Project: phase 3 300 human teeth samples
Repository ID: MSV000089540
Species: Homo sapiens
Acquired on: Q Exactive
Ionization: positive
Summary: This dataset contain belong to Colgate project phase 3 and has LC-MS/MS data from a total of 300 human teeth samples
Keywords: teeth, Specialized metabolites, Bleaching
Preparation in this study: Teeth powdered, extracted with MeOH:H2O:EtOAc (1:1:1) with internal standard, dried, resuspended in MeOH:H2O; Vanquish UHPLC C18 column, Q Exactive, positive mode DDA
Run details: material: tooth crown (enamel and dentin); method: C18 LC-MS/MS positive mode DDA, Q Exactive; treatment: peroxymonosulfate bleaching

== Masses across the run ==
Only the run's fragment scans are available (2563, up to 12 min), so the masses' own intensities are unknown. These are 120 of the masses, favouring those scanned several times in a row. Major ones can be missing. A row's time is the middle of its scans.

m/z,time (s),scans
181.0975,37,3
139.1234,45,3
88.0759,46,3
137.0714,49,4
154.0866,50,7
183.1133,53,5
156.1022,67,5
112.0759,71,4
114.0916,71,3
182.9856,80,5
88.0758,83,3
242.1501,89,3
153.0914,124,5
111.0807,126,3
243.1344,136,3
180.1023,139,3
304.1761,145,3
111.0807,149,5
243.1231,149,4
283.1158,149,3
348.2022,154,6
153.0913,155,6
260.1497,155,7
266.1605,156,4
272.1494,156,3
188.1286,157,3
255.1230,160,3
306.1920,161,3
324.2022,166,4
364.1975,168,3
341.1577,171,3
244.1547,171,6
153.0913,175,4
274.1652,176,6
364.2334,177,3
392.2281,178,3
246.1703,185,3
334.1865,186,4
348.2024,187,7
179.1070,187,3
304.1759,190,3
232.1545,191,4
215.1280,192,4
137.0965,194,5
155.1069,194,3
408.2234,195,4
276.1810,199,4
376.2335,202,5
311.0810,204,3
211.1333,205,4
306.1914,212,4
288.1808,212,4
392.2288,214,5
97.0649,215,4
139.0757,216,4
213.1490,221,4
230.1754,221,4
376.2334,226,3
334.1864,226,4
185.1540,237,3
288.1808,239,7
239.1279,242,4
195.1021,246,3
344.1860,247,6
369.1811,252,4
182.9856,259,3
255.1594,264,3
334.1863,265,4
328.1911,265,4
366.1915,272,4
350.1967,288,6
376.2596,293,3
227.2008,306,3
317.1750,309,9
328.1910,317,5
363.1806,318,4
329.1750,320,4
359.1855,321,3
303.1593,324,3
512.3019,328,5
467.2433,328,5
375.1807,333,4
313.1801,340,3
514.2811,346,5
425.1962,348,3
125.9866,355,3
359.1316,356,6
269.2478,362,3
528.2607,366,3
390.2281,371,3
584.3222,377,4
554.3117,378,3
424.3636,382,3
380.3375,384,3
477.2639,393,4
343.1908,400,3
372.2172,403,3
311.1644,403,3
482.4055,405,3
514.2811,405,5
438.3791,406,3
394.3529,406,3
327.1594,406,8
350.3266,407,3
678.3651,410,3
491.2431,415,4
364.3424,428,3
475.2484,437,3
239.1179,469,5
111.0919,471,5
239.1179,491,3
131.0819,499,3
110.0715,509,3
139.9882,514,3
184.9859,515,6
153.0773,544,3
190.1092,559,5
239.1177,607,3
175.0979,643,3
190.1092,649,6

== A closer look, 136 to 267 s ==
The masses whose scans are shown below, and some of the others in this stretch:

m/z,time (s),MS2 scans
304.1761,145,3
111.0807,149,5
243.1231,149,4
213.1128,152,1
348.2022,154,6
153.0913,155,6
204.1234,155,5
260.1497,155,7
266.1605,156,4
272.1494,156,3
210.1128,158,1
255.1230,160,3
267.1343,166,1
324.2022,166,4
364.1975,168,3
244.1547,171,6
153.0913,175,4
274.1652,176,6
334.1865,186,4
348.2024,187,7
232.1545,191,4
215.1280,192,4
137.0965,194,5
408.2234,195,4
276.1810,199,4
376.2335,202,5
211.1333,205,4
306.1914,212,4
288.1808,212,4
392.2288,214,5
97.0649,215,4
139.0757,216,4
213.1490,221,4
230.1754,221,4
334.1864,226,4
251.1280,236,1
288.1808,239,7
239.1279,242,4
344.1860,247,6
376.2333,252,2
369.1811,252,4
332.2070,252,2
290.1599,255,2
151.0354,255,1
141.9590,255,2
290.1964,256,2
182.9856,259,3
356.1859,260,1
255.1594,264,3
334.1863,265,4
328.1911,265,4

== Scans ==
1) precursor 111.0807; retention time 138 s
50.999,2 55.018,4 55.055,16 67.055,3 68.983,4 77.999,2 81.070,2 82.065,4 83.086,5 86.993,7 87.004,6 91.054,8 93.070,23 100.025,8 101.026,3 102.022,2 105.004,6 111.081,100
The ion is C7H11O+. (p = 1.00).
Peak assignments:
55.018 C3H3O+ (C4H8 lost)
55.055 C4H7+ (C3H4O lost)
67.055 C5H7+ (C2H4O lost)
81.070 C6H9+ (CH2O lost)
83.086 C6H11+ (CO lost)
93.070 C7H9+ (H2O lost)
111.081 precursor

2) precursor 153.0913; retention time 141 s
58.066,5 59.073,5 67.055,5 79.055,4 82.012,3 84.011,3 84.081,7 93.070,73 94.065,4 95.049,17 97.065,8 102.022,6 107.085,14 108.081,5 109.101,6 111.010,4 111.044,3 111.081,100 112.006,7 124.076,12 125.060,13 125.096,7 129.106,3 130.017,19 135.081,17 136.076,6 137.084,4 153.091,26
The ion is C9H13O2+. (p = 0.99).
Peak assignments:
67.055 C5H7+ (C4H6O2 lost)
79.055 C6H7+ (C3H6O2 lost)
93.070 C7H9+ (C2H4O2 lost)
95.049 C6H7O+ (C3H6O lost)
97.065 C6H9O+ (C3H4O lost)
107.085 C8H11+ (CH2O2 lost)
109.101 C8H13+ (CO2 lost)
111.081 C7H11O+ (C2H2O lost)
125.060 C7H9O2+ (C2H4 lost)
125.096 C8H13O+ (CO lost)
135.081 C9H11O+ (H2O lost)
153.091 precursor

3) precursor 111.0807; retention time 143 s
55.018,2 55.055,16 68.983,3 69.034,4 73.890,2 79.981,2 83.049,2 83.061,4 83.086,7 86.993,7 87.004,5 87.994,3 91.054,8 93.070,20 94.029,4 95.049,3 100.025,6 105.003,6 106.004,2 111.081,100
The ion is C7H11O+. (p = 1.00).
Peak assignments:
55.018 C3H3O+ (C4H8 lost)
55.055 C4H7+ (C3H4O lost)
69.034 C4H5O+ (C3H6 lost)
83.049 C5H7O+ (C2H4 lost)
83.086 C6H11+ (CO lost)
93.070 C7H9+ (H2O lost)
95.049 C6H7O+ (CH4 lost)
111.081 precursor

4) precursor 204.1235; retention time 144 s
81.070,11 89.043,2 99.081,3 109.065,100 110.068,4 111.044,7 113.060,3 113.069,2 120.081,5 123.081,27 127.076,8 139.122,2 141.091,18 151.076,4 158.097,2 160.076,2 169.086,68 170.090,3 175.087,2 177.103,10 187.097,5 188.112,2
Likely formula C9H14O4 ([M+NH4]+, ion C9H18NO4+). (p = 0.97).
Peak assignments:
81.070 C6H9+
109.065 C7H9O+
111.044 C6H7O2+
127.076 C7H11O2+ (C2H7NO2 lost)
141.091 C8H13O2+ (CH5NO2 lost)
169.086 C9H13O3+ (H2O + NH3 lost)
187.097 C9H15O4+ (NH3 lost)
Chance of each structure for C9H14O4 [M+NH4]+:
3-(2,2-dimethyl-5-oxooxolan-3-yl)propanoic acid, CC1(C)OC(=O)CC1CCC(=O)O, p=0.06
3-hydroxy-5,5-dimethyl-3-(2-oxopropyl)oxolan-2-one, CC(=O)CC1(O)CC(C)(C)OC1=O, p=0.04
something else, p=0.90

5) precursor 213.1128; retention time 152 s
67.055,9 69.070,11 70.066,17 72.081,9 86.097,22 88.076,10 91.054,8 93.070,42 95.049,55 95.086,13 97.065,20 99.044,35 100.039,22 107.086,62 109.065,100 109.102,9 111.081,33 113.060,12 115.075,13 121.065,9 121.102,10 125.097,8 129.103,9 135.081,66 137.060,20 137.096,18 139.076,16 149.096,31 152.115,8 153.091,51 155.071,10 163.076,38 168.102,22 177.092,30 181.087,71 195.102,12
Level 4: C11H17O4+.
Peak assignments:
67.055 C5H7+
69.070 C5H9+
91.054 C7H7+
93.070 C7H9+
95.049 C6H7O+
95.086 C7H11+
97.065 C6H9O+
99.044 C5H7O2+
107.086 C8H11+
109.065 C7H9O+
109.102 C8H13+
111.081 C7H11O+
113.060 C6H9O2+
115.075 C6H11O2+ (C5H6O2 lost)
121.065 C8H9O+ (C3H8O3 lost)
121.102 C9H13+ (C2H4O4 lost)
125.097 C8H13O+ (C3H4O3 lost)
135.081 C9H11O+ (C2H6O3 lost)
137.060 C8H9O2+ (C3H8O2 lost)
137.096 C9H13O+ (C2H4O3 lost)
139.076 C8H11O2+ (C3H6O2 lost)
149.096 C10H13O+ (CH2O2 + H2O lost)
153.091 C9H13O2+ (C2H4O2 lost)
155.071 C8H11O3+ (C3H6O lost)
163.076 C10H11O2+
177.092 C11H13O2+ (2 H2O lost)
181.087 C10H13O3+ (CH4O lost)
195.102 C11H15O3+ (H2O lost)

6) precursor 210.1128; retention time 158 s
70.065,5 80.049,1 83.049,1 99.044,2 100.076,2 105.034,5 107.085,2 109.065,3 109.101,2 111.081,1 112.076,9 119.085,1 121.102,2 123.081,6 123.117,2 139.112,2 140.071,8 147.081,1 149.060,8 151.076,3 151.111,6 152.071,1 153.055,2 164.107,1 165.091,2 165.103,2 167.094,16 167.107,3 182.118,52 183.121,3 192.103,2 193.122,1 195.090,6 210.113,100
Likely formula C11H15NO3 ([M+H]+, ion C11H16NO3+). (p = 0.97).
Peak assignments:
70.065 C4H8N+
99.044 C5H7O2+
100.076 C5H10NO+
105.034 C7H5O+
109.065 C7H9O+
112.076 C6H10NO+ (C5H6O2 lost)
121.102 C9H13+ (C2H3NO3 lost)
123.117 C9H15+ (C2HNO3 lost)
139.112 C9H15O+ (C2HNO2 lost)
140.071 C7H10NO2+ (C4H6O lost)
149.060 C9H9O2+ (C2H7NO lost)
151.076 C9H11O2+ (C2H5NO lost)
151.111 C10H15O+ (CHNO2 lost)
167.094 C9H13NO2+•
167.107 C10H15O2+ (HNCO lost)
182.118 C10H16NO2+ (CO lost)
192.103 C11H14NO2+ (H2O lost)
195.090 C10H13NO3+•
210.113 precursor

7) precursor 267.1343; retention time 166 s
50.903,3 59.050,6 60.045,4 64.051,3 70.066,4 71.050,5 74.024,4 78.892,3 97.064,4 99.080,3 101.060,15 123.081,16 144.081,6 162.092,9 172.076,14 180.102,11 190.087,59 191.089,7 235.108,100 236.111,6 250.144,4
The ion is C13H19N2O4+. (p = 0.90).
Peak assignments:
59.050 C3H7O+
71.050 C4H7O+
74.024 C2H4NO2+
97.064 C6H9O+
101.060 C5H9O2+
144.081 C10H10N+
162.092 C10H12NO+
172.076 C11H10NO+
180.102 C10H14NO2+ (C3H5NO2 lost)
190.087 C11H12NO2+ (C2H7NO2 lost)
235.108 C12H15N2O3+ (CH4O lost)

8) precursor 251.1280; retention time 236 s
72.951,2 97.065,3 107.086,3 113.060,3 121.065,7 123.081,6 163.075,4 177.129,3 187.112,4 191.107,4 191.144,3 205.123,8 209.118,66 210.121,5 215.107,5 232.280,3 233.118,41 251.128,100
Likely formula C14H18O4 ([M+H]+, ion C14H19O4+). (p = 0.96).
Peak assignments:
97.065 C6H9O+
107.086 C8H11+
113.060 C6H9O2+
121.065 C8H9O+
163.075 C10H11O2+ (C4H8O2 lost)
187.112 C13H15O+ (CH2O2 + H2O lost)
191.107 C12H15O2+ (C2H4O2 lost)
205.123 C13H17O2+ (CH2O2 lost)
209.118 C12H17O3+ (C2H2O lost)
215.107 C14H15O2+ (2 H2O lost)
233.118 C14H17O3+ (H2O lost)
251.128 precursor

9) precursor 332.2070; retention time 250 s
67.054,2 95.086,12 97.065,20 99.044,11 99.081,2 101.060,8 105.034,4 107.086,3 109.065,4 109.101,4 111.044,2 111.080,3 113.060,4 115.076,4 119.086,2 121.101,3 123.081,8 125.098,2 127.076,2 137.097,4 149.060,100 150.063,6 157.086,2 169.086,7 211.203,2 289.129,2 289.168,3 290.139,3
Likely formula C16H26O6 ([M+NH4]+, ion C16H30NO6+). This scan alone may not settle the call. (p = 0.82).
Peak assignments:
95.086 C7H11+
97.065 C6H9O+
99.044 C5H7O2+
101.060 C5H9O2+
105.034 C7H5O+
109.065 C7H9O+
113.060 C6H9O2+
149.060 C9H9O2+
169.086 C9H13O3+

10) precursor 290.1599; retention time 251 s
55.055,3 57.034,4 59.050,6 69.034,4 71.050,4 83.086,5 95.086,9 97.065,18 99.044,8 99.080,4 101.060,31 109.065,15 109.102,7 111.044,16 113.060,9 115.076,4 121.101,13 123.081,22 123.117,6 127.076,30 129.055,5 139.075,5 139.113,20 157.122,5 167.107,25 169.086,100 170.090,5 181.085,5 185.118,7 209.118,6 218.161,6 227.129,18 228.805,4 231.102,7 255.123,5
Likely formula C13H20O6 ([M+NH4]+, ion C13H24NO6+). (p = 0.89).
Peak assignments:
59.050 C3H7O+
69.034 C4H5O+
71.050 C4H7O+
83.086 C6H11+
95.086 C7H11+
97.065 C6H9O+
99.044 C5H7O2+
101.060 C5H9O2+
109.065 C7H9O+
109.102 C8H13+
111.044 C6H7O2+
113.060 C6H9O2+
115.076 C6H11O2+
121.101 C9H13+
123.117 C9H15+
127.076 C7H11O2+
129.055 C6H9O3+
139.075 C8H11O2+
139.113 C9H15O+
157.122 C9H17O2+
167.107 C10H15O2+
169.086 C9H13O3+
181.085 C10H13O3+
185.118 C10H17O3+
209.118 C12H17O3+
227.129 C12H19O4+ (CH5NO2 lost)
255.123 C13H19O5+ (H2O + NH3 lost)
Chance of each structure for C13H20O6 [M+NH4]+:
6,8-dioxotridecanedioic acid, O=C(O)CCCCC(=O)CC(=O)CCCCC(=O)O, p=0.05
CCC1CC(=O)OC(C)CC(=O)OC(C)CC(=O)O1, p=0.03
CC(C)(CC(=O)CC(=O)CC(C)(C)C(=O)O)C(=O)O (in silico), p=0.03
something else, p=0.89

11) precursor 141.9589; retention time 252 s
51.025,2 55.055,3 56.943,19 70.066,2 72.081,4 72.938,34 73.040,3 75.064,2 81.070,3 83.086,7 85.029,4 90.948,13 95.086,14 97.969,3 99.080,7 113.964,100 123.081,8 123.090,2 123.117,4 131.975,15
Probably not a sample metabolite as such: iron adduct ion, FeC3H4NO2+. (p = 0.97)

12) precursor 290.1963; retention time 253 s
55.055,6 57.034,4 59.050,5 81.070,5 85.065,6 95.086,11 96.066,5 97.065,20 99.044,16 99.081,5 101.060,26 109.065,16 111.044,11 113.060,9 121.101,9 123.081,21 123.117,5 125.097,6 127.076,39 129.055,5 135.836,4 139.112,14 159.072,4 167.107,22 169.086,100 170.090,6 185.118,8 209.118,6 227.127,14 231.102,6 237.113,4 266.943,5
Likely formula C14H24O5 ([M+NH4]+, ion C14H28NO5+). (p = 0.90).
Peak assignments:
55.055 C4H7+
59.050 C3H7O+
81.070 C6H9+
85.065 C5H9O+
95.086 C7H11+
97.065 C6H9O+
99.044 C5H7O2+
99.081 C6H11O+
101.060 C5H9O2+
109.065 C7H9O+
111.044 C6H7O2+
113.060 C6H9O2+
121.101 C9H13+
123.117 C9H15+
125.097 C8H13O+
127.076 C7H11O2+
129.055 C6H9O3+
139.112 C9H15O+
185.118 C10H17O3+
209.118 C12H17O3+

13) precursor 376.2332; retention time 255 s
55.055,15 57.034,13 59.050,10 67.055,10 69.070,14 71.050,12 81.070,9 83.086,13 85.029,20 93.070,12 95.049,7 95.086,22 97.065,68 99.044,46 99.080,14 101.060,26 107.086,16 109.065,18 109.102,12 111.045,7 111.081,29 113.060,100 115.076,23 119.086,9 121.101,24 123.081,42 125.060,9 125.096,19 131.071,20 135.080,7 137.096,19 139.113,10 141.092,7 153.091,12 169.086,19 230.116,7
Ion formula probably C18H34NO7+. (p = 0.81).
Peak assignments:
55.055 C4H7+
57.034 C3H5O+
59.050 C3H7O+
67.055 C5H7+
69.070 C5H9+
71.050 C4H7O+
81.070 C6H9+
83.086 C6H11+
85.029 C4H5O2+
93.070 C7H9+
95.049 C6H7O+
95.086 C7H11+
97.065 C6H9O+
99.044 C5H7O2+
99.080 C6H11O+
101.060 C5H9O2+
107.086 C8H11+
109.065 C7H9O+
109.102 C8H13+
111.045 C6H7O2+
111.081 C7H11O+
113.060 C6H9O2+
115.076 C6H11O2+
119.086 C9H11+
121.101 C9H13+
125.060 C7H9O2+
125.096 C8H13O+
131.071 C6H11O3+
135.080 C9H11O+
137.096 C9H13O+
141.092 C8H13O2+
153.091 C9H13O2+
169.086 C9H13O3+

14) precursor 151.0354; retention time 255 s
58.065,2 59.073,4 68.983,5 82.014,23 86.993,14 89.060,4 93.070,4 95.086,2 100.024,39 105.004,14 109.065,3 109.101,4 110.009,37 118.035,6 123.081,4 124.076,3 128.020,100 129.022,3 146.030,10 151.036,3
Probably not a sample metabolite as such: magnesium adduct ion, MgC5H7N2O2+. (p = 0.79)

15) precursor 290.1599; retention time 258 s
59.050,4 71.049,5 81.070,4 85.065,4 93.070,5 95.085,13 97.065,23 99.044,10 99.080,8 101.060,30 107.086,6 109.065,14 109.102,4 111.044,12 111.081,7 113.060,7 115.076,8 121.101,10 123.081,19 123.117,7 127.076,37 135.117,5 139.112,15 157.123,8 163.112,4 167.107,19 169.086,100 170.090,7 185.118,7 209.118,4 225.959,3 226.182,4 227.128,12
Likely formula C13H20O6 ([M+NH4]+, ion C13H24NO6+). (p = 0.88).
Peak assignments:
59.050 C3H7O+
71.049 C4H7O+
81.070 C6H9+
85.065 C5H9O+
93.070 C7H9+
95.085 C7H11+
97.065 C6H9O+
99.044 C5H7O2+
99.080 C6H11O+
101.060 C5H9O2+
107.086 C8H11+
109.065 C7H9O+
109.102 C8H13+
111.044 C6H7O2+
111.081 C7H11O+
113.060 C6H9O2+
115.076 C6H11O2+
121.101 C9H13+
123.117 C9H15+
127.076 C7H11O2+
135.117 C10H15+
139.112 C9H15O+
157.123 C9H17O2+
163.112 C11H15O+
167.107 C10H15O2+
169.086 C9H13O3+
185.118 C10H17O3+
227.128 C12H19O4+ (CH5NO2 lost)
Chance of each structure for C13H20O6 [M+NH4]+:
6,8-dioxotridecanedioic acid, O=C(O)CCCCC(=O)CC(=O)CCCCC(=O)O, p=0.05
CCC1CC(=O)OC(C)CC(=O)OC(C)CC(=O)O1, p=0.03
CC(C)(CC(=O)CC(=O)CC(C)(C)C(=O)O)C(=O)O (in silico), p=0.03
something else, p=0.89

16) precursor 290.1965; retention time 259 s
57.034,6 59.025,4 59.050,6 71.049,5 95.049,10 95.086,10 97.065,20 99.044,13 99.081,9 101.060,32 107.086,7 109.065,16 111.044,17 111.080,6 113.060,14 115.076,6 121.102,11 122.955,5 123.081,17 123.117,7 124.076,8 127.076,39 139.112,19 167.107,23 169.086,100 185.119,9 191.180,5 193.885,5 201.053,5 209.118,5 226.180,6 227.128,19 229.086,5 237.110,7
Likely formula C14H24O5 ([M+NH4]+, ion C14H28NO5+). (p = 0.90).
Peak assignments:
57.034 C3H5O+
59.050 C3H7O+
71.049 C4H7O+
95.049 C6H7O+
95.086 C7H11+
97.065 C6H9O+
99.044 C5H7O2+
99.081 C6H11O+
101.060 C5H9O2+
107.086 C8H11+
109.065 C7H9O+
111.044 C6H7O2+
111.080 C7H11O+
113.060 C6H9O2+
115.076 C6H11O2+
121.102 C9H13+
123.117 C9H15+
127.076 C7H11O2+
139.112 C9H15O+
185.119 C10H17O3+
209.118 C12H17O3+
226.180 C13H24NO2+ (CH2O2 + H2O lost)
227.128 C12H19O4+

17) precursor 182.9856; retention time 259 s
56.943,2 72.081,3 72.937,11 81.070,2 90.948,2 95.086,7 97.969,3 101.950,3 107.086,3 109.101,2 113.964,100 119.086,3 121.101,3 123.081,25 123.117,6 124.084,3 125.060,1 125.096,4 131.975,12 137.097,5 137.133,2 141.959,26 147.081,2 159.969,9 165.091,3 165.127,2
Reads as inorganic or metal-containing ion. (p = 0.80)

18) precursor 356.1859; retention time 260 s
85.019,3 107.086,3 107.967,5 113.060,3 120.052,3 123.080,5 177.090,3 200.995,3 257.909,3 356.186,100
Ion formula probably C21H26NO4+.

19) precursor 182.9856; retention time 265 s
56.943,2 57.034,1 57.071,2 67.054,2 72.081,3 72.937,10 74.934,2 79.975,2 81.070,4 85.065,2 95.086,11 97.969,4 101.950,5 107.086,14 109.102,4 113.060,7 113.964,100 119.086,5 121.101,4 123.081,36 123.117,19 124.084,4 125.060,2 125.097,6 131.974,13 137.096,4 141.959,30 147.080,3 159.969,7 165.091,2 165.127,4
Probably not a sample metabolite as such: iron adduct ion, FeC5H7N2O2+. (p = 0.75)

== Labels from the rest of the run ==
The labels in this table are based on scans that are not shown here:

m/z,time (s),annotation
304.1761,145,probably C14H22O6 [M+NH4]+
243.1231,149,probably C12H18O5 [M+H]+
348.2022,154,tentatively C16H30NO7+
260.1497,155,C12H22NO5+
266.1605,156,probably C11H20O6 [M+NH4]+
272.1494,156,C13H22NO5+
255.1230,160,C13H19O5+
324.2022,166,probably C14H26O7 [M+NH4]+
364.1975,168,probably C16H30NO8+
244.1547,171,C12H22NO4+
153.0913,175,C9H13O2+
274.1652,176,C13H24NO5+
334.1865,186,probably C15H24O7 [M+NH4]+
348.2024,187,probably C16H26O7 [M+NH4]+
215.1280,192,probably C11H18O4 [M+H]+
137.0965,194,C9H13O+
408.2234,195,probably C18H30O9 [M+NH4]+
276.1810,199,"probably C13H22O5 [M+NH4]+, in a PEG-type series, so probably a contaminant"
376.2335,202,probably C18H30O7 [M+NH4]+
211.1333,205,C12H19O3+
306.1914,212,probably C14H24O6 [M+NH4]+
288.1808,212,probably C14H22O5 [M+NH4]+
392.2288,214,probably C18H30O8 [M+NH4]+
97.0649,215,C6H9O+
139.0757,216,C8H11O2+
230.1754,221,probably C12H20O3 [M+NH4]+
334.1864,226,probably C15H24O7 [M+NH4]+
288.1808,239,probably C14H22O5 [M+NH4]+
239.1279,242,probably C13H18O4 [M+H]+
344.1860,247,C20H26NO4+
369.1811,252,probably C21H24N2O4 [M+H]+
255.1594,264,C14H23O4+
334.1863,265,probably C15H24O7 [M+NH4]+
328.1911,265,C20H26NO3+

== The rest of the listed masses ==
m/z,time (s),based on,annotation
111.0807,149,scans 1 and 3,C7H11O+
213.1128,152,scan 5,C11H17O4+
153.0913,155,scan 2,C9H13O2+
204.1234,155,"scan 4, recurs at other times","probably C9H14O4 [M+NH4]+ (perhaps background, or a peak's tail)"
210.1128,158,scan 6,probably C11H15NO3 [M+H]+
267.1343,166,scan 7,C13H19N2O4+
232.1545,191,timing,probably [M+NH4]+ of the molecule that gives 215.1280 (C11H18O4)
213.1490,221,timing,probably [M+H]+ of the molecule that gives 230.1754 (C12H20O3)
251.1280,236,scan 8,probably C14H18O4 [M+H]+
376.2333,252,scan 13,tentatively C18H34NO7+
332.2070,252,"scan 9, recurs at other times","probably C16H26O6 [M+NH4]+ (perhaps background, or a peak's tail)"
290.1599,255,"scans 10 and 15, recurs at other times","probably C13H20O6 [M+NH4]+ (perhaps background, or a peak's tail)"
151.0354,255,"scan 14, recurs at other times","probably a magnesium adduct ion (perhaps background, or a peak's tail)"
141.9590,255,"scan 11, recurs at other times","probably an iron adduct ion (perhaps background, or a peak's tail)"
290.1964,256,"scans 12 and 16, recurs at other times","probably C14H24O5 [M+NH4]+ (perhaps background, or a peak's tail)"
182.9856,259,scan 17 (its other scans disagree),probably an inorganic or metal-containing ion
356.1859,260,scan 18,tentatively C21H26NO4+

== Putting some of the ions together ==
- At 192 s, 2 masses probably come from one molecule, C11H18O4: 215.1280 [M+H]+ and 232.1545 [M+NH4]+.
- At 221 s, 2 masses probably come from one molecule, C12H20O3: 230.1754 [M+NH4]+ and 213.1490 [M+H]+.